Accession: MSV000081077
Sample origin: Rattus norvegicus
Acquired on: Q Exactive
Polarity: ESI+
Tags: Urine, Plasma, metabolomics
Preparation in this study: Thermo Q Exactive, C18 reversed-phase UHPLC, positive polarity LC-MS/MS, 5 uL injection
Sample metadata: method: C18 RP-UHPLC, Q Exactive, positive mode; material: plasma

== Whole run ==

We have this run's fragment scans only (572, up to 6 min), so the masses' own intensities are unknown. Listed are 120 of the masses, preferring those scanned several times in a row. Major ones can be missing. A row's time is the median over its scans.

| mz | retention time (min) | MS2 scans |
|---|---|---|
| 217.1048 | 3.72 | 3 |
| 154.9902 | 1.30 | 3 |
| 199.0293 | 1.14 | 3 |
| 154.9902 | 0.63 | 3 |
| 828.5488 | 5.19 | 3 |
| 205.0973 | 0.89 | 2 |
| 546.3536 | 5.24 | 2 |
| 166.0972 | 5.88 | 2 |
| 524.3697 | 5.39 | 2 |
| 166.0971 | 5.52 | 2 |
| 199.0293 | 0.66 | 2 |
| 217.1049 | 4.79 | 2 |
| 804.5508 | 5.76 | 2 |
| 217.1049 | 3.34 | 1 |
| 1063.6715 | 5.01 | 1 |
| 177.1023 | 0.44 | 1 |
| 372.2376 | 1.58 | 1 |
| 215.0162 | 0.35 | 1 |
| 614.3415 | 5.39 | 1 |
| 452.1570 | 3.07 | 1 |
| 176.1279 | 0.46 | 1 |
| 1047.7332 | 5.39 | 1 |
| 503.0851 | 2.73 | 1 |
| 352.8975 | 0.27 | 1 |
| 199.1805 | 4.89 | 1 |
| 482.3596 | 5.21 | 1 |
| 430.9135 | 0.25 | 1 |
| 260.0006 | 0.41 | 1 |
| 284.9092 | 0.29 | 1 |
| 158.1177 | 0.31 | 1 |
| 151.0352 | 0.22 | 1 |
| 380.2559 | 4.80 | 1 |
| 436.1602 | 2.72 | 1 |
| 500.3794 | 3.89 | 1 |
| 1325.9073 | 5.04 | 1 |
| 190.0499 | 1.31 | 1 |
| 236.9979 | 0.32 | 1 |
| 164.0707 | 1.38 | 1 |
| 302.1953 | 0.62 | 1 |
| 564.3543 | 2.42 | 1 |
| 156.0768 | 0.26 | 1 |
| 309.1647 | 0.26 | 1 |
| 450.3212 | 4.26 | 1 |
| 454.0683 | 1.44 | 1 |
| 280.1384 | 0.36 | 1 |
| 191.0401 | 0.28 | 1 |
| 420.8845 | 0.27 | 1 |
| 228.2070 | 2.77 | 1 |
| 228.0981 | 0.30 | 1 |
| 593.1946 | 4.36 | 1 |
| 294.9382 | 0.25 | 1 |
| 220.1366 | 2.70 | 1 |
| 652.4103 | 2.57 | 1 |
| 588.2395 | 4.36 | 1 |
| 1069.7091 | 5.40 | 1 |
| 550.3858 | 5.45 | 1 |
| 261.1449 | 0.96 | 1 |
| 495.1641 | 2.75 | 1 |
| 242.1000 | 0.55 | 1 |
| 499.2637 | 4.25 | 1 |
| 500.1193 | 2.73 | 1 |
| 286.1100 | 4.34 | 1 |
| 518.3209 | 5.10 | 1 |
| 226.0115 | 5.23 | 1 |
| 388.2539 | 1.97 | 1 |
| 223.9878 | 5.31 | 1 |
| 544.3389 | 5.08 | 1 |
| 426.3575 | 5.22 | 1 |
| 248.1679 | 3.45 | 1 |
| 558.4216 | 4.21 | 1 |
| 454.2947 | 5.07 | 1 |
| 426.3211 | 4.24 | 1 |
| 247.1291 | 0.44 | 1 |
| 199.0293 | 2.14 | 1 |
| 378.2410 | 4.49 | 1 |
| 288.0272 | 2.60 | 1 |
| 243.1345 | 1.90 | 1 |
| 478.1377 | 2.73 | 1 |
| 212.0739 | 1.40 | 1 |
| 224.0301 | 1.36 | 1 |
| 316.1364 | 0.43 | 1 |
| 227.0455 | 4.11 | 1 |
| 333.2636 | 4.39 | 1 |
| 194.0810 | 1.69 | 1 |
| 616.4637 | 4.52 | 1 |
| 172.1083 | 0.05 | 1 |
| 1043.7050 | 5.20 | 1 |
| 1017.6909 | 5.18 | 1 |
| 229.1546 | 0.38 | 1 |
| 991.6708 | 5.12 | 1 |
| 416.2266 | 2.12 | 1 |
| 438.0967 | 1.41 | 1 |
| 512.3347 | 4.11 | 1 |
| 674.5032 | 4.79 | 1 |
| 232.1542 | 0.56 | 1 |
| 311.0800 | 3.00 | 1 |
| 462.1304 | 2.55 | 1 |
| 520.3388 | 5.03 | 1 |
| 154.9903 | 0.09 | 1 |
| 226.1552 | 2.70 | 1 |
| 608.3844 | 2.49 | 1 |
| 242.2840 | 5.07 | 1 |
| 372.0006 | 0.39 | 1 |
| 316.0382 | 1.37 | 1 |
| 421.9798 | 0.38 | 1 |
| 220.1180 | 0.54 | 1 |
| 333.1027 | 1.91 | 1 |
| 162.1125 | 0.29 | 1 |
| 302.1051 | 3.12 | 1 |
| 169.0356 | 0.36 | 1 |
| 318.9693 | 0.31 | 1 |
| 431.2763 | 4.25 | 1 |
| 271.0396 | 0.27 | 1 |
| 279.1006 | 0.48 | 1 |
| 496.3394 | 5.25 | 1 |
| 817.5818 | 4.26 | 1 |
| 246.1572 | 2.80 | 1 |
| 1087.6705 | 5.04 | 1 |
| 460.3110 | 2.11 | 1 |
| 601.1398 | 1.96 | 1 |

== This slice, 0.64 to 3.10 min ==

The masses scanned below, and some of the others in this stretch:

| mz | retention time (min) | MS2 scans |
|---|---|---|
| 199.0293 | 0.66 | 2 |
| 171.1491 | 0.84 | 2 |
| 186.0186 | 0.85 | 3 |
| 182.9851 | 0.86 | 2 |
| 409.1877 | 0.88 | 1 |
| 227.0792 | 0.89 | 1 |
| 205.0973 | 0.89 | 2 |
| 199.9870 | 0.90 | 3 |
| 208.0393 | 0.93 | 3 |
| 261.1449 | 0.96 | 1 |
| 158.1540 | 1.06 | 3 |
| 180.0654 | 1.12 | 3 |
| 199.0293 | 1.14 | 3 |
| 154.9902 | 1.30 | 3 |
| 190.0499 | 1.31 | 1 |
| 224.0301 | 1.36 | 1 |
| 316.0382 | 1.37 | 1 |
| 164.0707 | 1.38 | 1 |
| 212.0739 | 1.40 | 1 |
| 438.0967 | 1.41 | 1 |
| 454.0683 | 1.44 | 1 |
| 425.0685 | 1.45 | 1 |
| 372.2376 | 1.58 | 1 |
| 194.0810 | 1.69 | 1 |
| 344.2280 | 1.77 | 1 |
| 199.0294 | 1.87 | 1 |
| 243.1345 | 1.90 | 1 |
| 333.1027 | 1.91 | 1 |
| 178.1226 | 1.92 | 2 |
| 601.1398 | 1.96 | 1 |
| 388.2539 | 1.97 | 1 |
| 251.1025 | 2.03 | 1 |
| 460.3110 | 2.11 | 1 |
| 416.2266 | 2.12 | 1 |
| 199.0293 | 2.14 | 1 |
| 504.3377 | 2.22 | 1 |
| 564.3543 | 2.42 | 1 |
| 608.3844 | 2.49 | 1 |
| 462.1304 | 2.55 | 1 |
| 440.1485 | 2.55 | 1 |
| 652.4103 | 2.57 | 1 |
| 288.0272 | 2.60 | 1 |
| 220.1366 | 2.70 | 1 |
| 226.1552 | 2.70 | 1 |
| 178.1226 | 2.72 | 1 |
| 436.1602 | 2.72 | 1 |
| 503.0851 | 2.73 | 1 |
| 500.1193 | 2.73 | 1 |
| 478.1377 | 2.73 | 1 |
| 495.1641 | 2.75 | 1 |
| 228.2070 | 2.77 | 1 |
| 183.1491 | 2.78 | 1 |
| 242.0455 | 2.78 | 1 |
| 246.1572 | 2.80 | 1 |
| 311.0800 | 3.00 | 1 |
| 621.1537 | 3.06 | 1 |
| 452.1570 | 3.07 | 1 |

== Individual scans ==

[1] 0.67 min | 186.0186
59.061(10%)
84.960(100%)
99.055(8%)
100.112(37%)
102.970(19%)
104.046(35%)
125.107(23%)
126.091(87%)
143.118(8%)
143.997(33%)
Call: Tentative composition C10H4NO3+. Possibly formed in the source. Some main peaks are unassigned, so the spectrum may be mixed.

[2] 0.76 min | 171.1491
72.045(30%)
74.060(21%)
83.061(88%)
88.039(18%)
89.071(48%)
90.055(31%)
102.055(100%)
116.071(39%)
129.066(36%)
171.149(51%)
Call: Tentative composition C9H19N2O+. The call may need more than this one scan.

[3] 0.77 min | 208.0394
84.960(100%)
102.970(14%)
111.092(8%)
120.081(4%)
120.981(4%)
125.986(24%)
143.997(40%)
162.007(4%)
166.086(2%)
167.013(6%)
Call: Probably not a sample metabolite as such: calcium adduct ion, CaC7H10N3O2+. Confidence 0.80.

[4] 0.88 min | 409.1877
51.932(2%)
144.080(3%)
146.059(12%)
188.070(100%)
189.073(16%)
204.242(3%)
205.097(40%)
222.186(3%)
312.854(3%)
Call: Ion formula C22H25N4O4+; adduct and structure open. Confidence 0.99.
Fragment ions: 146.059 C9H8NO+ | 188.070 C11H10NO2+ | 205.097 C11H13N2O2+

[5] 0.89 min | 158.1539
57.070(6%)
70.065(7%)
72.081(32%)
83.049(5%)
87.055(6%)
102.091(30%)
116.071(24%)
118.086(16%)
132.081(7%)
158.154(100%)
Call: Ion C9H20NO+, likely [M+H]+ of C9H19NO; structure open. Confidence 0.77.
Fragment ions: 57.070 C4H9+ | 70.065 C4H8N+ | 72.081 C4H10N+ | 83.049 C5H7O+ | 102.091 C5H12NO+ | 158.154 C9H20NO+ precursor

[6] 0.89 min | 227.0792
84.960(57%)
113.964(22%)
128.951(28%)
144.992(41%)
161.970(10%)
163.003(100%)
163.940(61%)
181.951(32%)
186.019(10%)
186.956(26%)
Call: Tentative composition C11H12N2NaO2+. This ion alone may not settle the call. Some main peaks are unassigned, so the spectrum may be mixed.

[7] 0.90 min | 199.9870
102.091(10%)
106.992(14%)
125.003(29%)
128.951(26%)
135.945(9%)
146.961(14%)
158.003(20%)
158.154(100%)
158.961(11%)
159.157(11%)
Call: Probably not a sample metabolite as such: iron adduct ion, FeC5H8N2O3+. Confidence 0.93.

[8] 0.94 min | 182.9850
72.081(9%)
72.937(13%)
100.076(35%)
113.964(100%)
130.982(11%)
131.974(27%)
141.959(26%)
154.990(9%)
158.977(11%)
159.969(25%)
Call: Reads as inorganic or metal-containing ion. Confidence 0.80.

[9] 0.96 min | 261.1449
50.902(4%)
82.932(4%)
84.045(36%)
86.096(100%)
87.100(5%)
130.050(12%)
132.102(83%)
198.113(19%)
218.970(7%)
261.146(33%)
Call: Neutral formula C11H20N2O5 ([M+H]+); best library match gamma-Glutamylleucine, SMILES CC(C)CC(NC(=O)CCC(N)C(=O)O)C(=O)O. Stereochemistry is not determined.
Fragment ions: 84.045 C4H6NO+ | 86.096 C5H12N+ | 130.050 C5H8NO3+ | 132.102 C6H14NO2+ | 198.113 C10H16NO3+ | 261.146 C11H21N2O5+ precursor

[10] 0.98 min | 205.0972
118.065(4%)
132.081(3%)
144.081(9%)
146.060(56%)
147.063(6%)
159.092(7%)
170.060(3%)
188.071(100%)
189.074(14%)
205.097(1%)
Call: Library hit: Tryptophan; C11H12N2O2; [M+H]+; NC(Cc1c[nH]c2ccccc12)C(=O)O. Could also be O=C(O)CNCc1c[nH]c2ccccc12.
Fragment ions: 118.065 C8H8N+ | 132.081 C9H10N+ | 144.081 C10H10N+ | 146.060 C9H8NO+ | 159.092 C10H11N2+ | 170.060 C11H8NO+ | 188.071 C11H10NO2+ | 205.097 C11H13N2O2+ precursor

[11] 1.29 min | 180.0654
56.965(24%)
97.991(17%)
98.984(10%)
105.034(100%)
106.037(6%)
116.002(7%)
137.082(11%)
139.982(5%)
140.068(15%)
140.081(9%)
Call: Ion formula C9H10NO3+; adduct and structure open. Confidence 1.00. Class: Benzene and substituted derivatives.
Fragment ions: 105.034 C7H5O+

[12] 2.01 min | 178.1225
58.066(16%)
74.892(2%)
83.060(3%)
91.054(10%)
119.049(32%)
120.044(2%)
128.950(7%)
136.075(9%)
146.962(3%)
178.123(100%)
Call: Ion formula C11H16NO+; adduct and structure open. Confidence 1.00.
Fragment ions: 58.066 C3H8N+ | 91.054 C7H7+ | 119.049 C8H7O+ | 120.044 C7H6NO+ | 136.075 C8H10NO+ | 178.123 C11H16NO+ precursor
Chance of each structure for C11H16NO [M]+: (2-formylphenyl)methyl-trimethylazanium, C[N+](C)(C)Cc1ccccc1C=O: 0.24 | trimethyl(phenacyl)azanium, C[N+](C)(C)CC(=O)c1ccccc1: 0.14 | (3-formylphenyl)methyl-trimethylazanium, C[N+](C)(C)Cc1cccc(C=O)c1: 0.10 | (4-formylphenyl)methyl-trimethylazanium, C[N+](C)(C)Cc1ccc(C=O)cc1: 0.06 | not listed: 0.46

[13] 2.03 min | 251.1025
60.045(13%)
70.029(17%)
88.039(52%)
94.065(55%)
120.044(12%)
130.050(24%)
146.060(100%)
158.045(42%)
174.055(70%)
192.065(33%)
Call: C12H14N2O4, [M+H]+, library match (level 2). SMILES O=C(O)C(CC(=O)c1ccccc1N)NC(C)=O.
Fragment ions: 60.045 C2H6NO+ | 70.029 C3H4NO+ | 88.039 C3H6NO2+ | 94.065 C6H8N+ | 120.044 C7H6NO+ | 130.050 C5H8NO3+ | 146.060 C9H8NO+ | 158.045 C6H8NO4+ | 174.055 C10H8NO2+ | 192.065 C10H10NO3+

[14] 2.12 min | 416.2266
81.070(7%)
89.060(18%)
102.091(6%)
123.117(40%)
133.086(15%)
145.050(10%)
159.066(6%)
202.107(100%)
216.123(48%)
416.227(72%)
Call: Ion C20H34NO8+, likely [M+H]+ of C20H33NO8; structure open. Confidence 0.94.
Fragment ions: 81.070 C6H9+ | 89.060 C4H9O2+ | 102.091 C5H12NO+ | 123.117 C9H15+ | 133.086 C6H13O3+ | 145.050 C6H9O4+ | 159.066 C7H11O4+ | 202.107 C9H16NO4+ | 216.123 C10H18NO4+ | 416.227 C20H34NO8+ precursor

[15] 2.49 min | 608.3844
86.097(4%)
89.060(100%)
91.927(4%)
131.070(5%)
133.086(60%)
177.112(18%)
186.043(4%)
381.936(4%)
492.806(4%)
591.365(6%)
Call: Best structure, with high confidence: HO-PEG13-OH, OCCOCCOCCOCCOCCOCCOCCOCCOCCOCCOCCOCCOCCO (C26H54O14, [M+NH4]+). Confidence 0.94.
Fragment ions: 89.060 C4H9O2+ | 131.070 C6H11O3+ | 133.086 C6H13O3+ | 177.112 C8H17O4+
Chance of each structure for C26H54O14 [M+NH4]+: HO-PEG13-OH, OCCOCCOCCOCCOCCOCCOCCOCCOCCOCCOCCOCCOCCO: 0.94 | not listed: 0.06

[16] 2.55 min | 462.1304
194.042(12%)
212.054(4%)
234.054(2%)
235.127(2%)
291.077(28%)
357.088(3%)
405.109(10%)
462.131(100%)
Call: Ion formula C19H25N3NaO7S+; adduct and structure open. Confidence 0.91.
Fragment ions: 194.042 C7H9NNaO4+ | 235.127 C13H19N2S+ | 357.088 C16H18N2NaO4S+ | 405.109 C17H22N2NaO6S+ | 462.131 C19H25N3NaO7S+ precursor

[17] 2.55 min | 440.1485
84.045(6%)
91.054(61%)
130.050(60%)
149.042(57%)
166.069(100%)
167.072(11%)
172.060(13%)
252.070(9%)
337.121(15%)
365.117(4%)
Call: Ion C19H26N3O7S+, likely [M+H]+ of C19H25N3O7S; structure open. Confidence 1.00.
Fragment ions: 84.045 C4H6NO+ | 91.054 C7H7+ | 130.050 C5H8NO3+ | 149.042 C9H9S+ | 166.069 C9H12NS+ | 172.060 C7H10NO4+ | 252.070 C12H14NO3S+ | 337.121 C16H21N2O4S+ | 365.117 C17H21N2O5S+
Chance of each structure for C19H25N3O7S [M+H]+: CC(=O)NC(CCC(=O)NC(CSCc1ccccc1)C(=O)NCC(=O)O)C(=O)O (in silico): 0.22 | not listed: 0.78

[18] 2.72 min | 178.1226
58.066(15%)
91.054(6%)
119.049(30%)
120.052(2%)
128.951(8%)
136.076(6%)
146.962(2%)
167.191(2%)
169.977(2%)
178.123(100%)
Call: Ion formula C11H16NO+; adduct and structure open. Confidence 1.00.
Fragment ions: 58.066 C3H8N+ | 91.054 C7H7+ | 119.049 C8H7O+ | 136.076 C8H10NO+ | 178.123 C11H16NO+ precursor
Chance of each structure for C11H16NO [M]+: (2-formylphenyl)methyl-trimethylazanium, C[N+](C)(C)Cc1ccccc1C=O: 0.24 | trimethyl(phenacyl)azanium, C[N+](C)(C)CC(=O)c1ccccc1: 0.14 | (3-formylphenyl)methyl-trimethylazanium, C[N+](C)(C)Cc1cccc(C=O)c1: 0.10 | (4-formylphenyl)methyl-trimethylazanium, C[N+](C)(C)Cc1ccc(C=O)cc1: 0.06 | not listed: 0.46

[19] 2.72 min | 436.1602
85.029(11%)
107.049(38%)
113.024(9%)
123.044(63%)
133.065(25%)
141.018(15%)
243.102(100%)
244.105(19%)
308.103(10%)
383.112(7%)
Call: Ion C21H26NO9+, likely [M+NH4]+ of C21H22O9; structure open. Confidence 0.99.
Fragment ions: 85.029 C4H5O2+ | 107.049 C7H7O+ | 113.024 C5H5O3+ | 123.044 C7H7O2+ | 133.065 C9H9O+ | 141.018 C6H5O4+ | 243.102 C15H15O3+ | 308.103 C19H16O4+• | 383.112 C21H19O7+
Chance of each structure for C21H22O9 [M+NH4]+: Equol 7-O-glucuronide, O=C(O)C1OC(Oc2ccc3c(c2)OCC(c2ccc(O)cc2)C3)C(O)C(O)C1O: 0.27 | Equol 4'-O-glucuronide, O=C(O)C1OC(Oc2ccc(C3COc4cc(O)ccc4C3)cc2)C(O)C(O)C1O: 0.09 | not listed: 0.64

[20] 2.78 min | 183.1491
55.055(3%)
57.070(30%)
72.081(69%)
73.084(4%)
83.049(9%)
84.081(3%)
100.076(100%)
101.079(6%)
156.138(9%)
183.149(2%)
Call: Ion formula C10H19N2O+; adduct and structure open. Confidence 1.00.
Fragment ions: 57.070 C4H9+ | 72.081 C4H10N+ | 83.049 C5H7O+ | 100.076 C5H10NO+ | 156.138 C9H18NO+ | 183.149 C10H19N2O+ precursor

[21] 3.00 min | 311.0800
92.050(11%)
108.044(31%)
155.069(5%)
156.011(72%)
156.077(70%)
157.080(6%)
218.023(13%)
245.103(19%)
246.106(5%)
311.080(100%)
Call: C12H14N4O4S, seen as [M+H]+. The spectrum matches Sulfadimethoxine, c1(N)ccc(S(=O)(=O)Nc2cc(OC)nc(OC)n2)cc1 (MSI level 2). Could also be Sulfadoxine (COc1ncnc(NS(=O)(=O)c2ccc(N)cc2)c1OC).
Fragment ions: 92.050 C6H6N+ | 108.044 C6H6NO+ | 156.011 C6H6NO2S+ | 156.077 C6H10N3O2+ | 218.023 C6H8N3O4S+ | 245.103 C12H13N4O2+ | 311.080 C12H15N4O4S+ precursor

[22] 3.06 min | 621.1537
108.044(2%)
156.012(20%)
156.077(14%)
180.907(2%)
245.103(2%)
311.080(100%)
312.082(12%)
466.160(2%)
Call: Appears at about the same time as scan 21, and together they fit one molecule, C12H14N4O4S, as [M+H]+ there and [2M+H]+ here. That would make the ion C24H29N8O8S2+.
Fragment ions: 156.012 C6H6NO2S+ | 156.077 C6H10N3O2+

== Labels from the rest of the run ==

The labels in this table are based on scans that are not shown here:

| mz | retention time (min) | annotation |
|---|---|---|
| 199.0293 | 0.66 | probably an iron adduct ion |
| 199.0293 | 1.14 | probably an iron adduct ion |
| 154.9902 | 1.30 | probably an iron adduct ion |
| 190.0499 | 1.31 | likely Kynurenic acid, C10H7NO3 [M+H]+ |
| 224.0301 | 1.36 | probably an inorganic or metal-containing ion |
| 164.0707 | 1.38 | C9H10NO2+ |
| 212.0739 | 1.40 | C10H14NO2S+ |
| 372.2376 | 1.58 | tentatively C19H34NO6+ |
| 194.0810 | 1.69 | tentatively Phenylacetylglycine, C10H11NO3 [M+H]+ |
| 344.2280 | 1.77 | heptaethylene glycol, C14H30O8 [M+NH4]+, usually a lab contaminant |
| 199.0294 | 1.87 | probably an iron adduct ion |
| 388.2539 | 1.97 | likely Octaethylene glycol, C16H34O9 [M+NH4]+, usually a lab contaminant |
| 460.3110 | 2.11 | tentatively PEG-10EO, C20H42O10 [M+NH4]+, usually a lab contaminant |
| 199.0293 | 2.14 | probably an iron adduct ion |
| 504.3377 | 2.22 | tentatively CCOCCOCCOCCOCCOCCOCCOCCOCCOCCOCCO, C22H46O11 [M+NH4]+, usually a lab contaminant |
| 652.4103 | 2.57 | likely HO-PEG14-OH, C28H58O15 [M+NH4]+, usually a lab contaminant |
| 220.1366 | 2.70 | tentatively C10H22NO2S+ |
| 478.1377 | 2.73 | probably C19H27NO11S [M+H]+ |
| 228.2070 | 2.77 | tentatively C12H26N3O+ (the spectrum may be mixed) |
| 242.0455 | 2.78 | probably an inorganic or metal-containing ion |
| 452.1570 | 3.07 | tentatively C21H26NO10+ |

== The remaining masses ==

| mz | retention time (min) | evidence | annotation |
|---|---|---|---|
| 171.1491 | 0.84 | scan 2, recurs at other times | tentatively C9H19N2O+ (perhaps background, or a peak's tail) |
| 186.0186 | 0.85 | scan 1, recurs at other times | tentatively C10H4NO3+ (the spectrum may be mixed) (perhaps background, or a peak's tail) |
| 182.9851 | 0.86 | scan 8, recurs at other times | probably an inorganic or metal-containing ion (perhaps background, or a peak's tail) |
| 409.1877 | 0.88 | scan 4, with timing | probably [2M+H]+ of the molecule that gives 205.0973 (putatively Tryptophan or an isomer) |
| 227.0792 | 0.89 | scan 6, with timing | probably [M+Na]+ of the molecule that gives 205.0973 (putatively Tryptophan or an isomer) |
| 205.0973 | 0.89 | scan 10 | putatively Tryptophan or an isomer, C11H12N2O2 [M+H]+ |
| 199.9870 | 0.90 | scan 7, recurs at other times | probably an iron adduct ion (perhaps background, or a peak's tail) |
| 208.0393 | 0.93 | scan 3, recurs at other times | probably a calcium adduct ion (perhaps background, or a peak's tail) |
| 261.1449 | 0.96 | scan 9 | putatively gamma-Glutamylleucine or an isomer, C11H20N2O5 [M+H]+ |
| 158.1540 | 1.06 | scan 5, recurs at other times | probably C9H19NO [M+H]+ (perhaps background, or a peak's tail) |
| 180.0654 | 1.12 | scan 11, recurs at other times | C9H10NO3+ (perhaps background, or a peak's tail) |
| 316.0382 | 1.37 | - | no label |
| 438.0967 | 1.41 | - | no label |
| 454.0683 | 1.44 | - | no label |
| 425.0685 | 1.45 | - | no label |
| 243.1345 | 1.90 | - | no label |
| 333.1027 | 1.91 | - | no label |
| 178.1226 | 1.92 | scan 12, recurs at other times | C11H16NO+ (perhaps background, or a peak's tail) |
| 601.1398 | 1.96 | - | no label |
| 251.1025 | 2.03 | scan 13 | putatively CC(=O)NC(CC(=O)c1ccccc1N)C(=O)O, C12H14N2O4 [M+H]+ |
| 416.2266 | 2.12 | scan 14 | probably C20H33NO8 [M+H]+ |
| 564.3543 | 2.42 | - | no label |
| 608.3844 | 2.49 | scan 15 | HO-PEG13-OH, C26H54O14 [M+NH4]+, usually a lab contaminant |
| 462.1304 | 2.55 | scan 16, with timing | probably [M+Na]+ of the molecule that gives 440.1485 (C19H25N3O7S) |
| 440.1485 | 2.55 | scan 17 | probably C19H25N3O7S [M+H]+ |
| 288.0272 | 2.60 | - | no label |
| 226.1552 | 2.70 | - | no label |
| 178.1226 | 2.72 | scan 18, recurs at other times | C11H16NO+ (perhaps background, or a peak's tail) |
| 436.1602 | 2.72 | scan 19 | probably C21H22O9 [M+NH4]+ |
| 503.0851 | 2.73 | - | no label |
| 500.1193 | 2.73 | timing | probably [M+Na]+ of the molecule that gives 478.1377 (C19H27NO11S) |
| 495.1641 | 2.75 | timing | probably [M+NH4]+ of the molecule that gives 478.1377 (C19H27NO11S) |
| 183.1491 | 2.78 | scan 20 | C10H19N2O+ |
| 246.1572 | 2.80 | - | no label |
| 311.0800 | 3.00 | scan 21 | putatively Sulfadimethoxine or an isomer, C12H14N4O4S [M+H]+, often an added standard |
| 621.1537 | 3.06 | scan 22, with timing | probably [2M+H]+ of the molecule that gives 311.0800 (putatively Sulfadimethoxine or an isomer), often an added standard |

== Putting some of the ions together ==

- At 0.89 min, 3 masses probably come from one molecule, putatively Tryptophan or an isomer (C11H12N2O2): 205.0973 [M+H]+, 227.0792 [M+Na]+ and 409.1877 [2M+H]+.
- At 2.55 min, 2 masses probably come from one molecule, C19H25N3O7S: 440.1485 [M+H]+ and 462.1304 [M+Na]+.
- At 2.73 min, 3 masses probably come from one molecule, C19H27NO11S: 478.1377 [M+H]+, 500.1193 [M+Na]+ and 495.1641 [M+NH4]+.
- At 3.00 min, 2 masses probably come from one molecule, putatively Sulfadimethoxine or an isomer (C12H14N4O4S), often an added standard: 311.0800 [M+H]+ and 621.1537 [2M+H]+.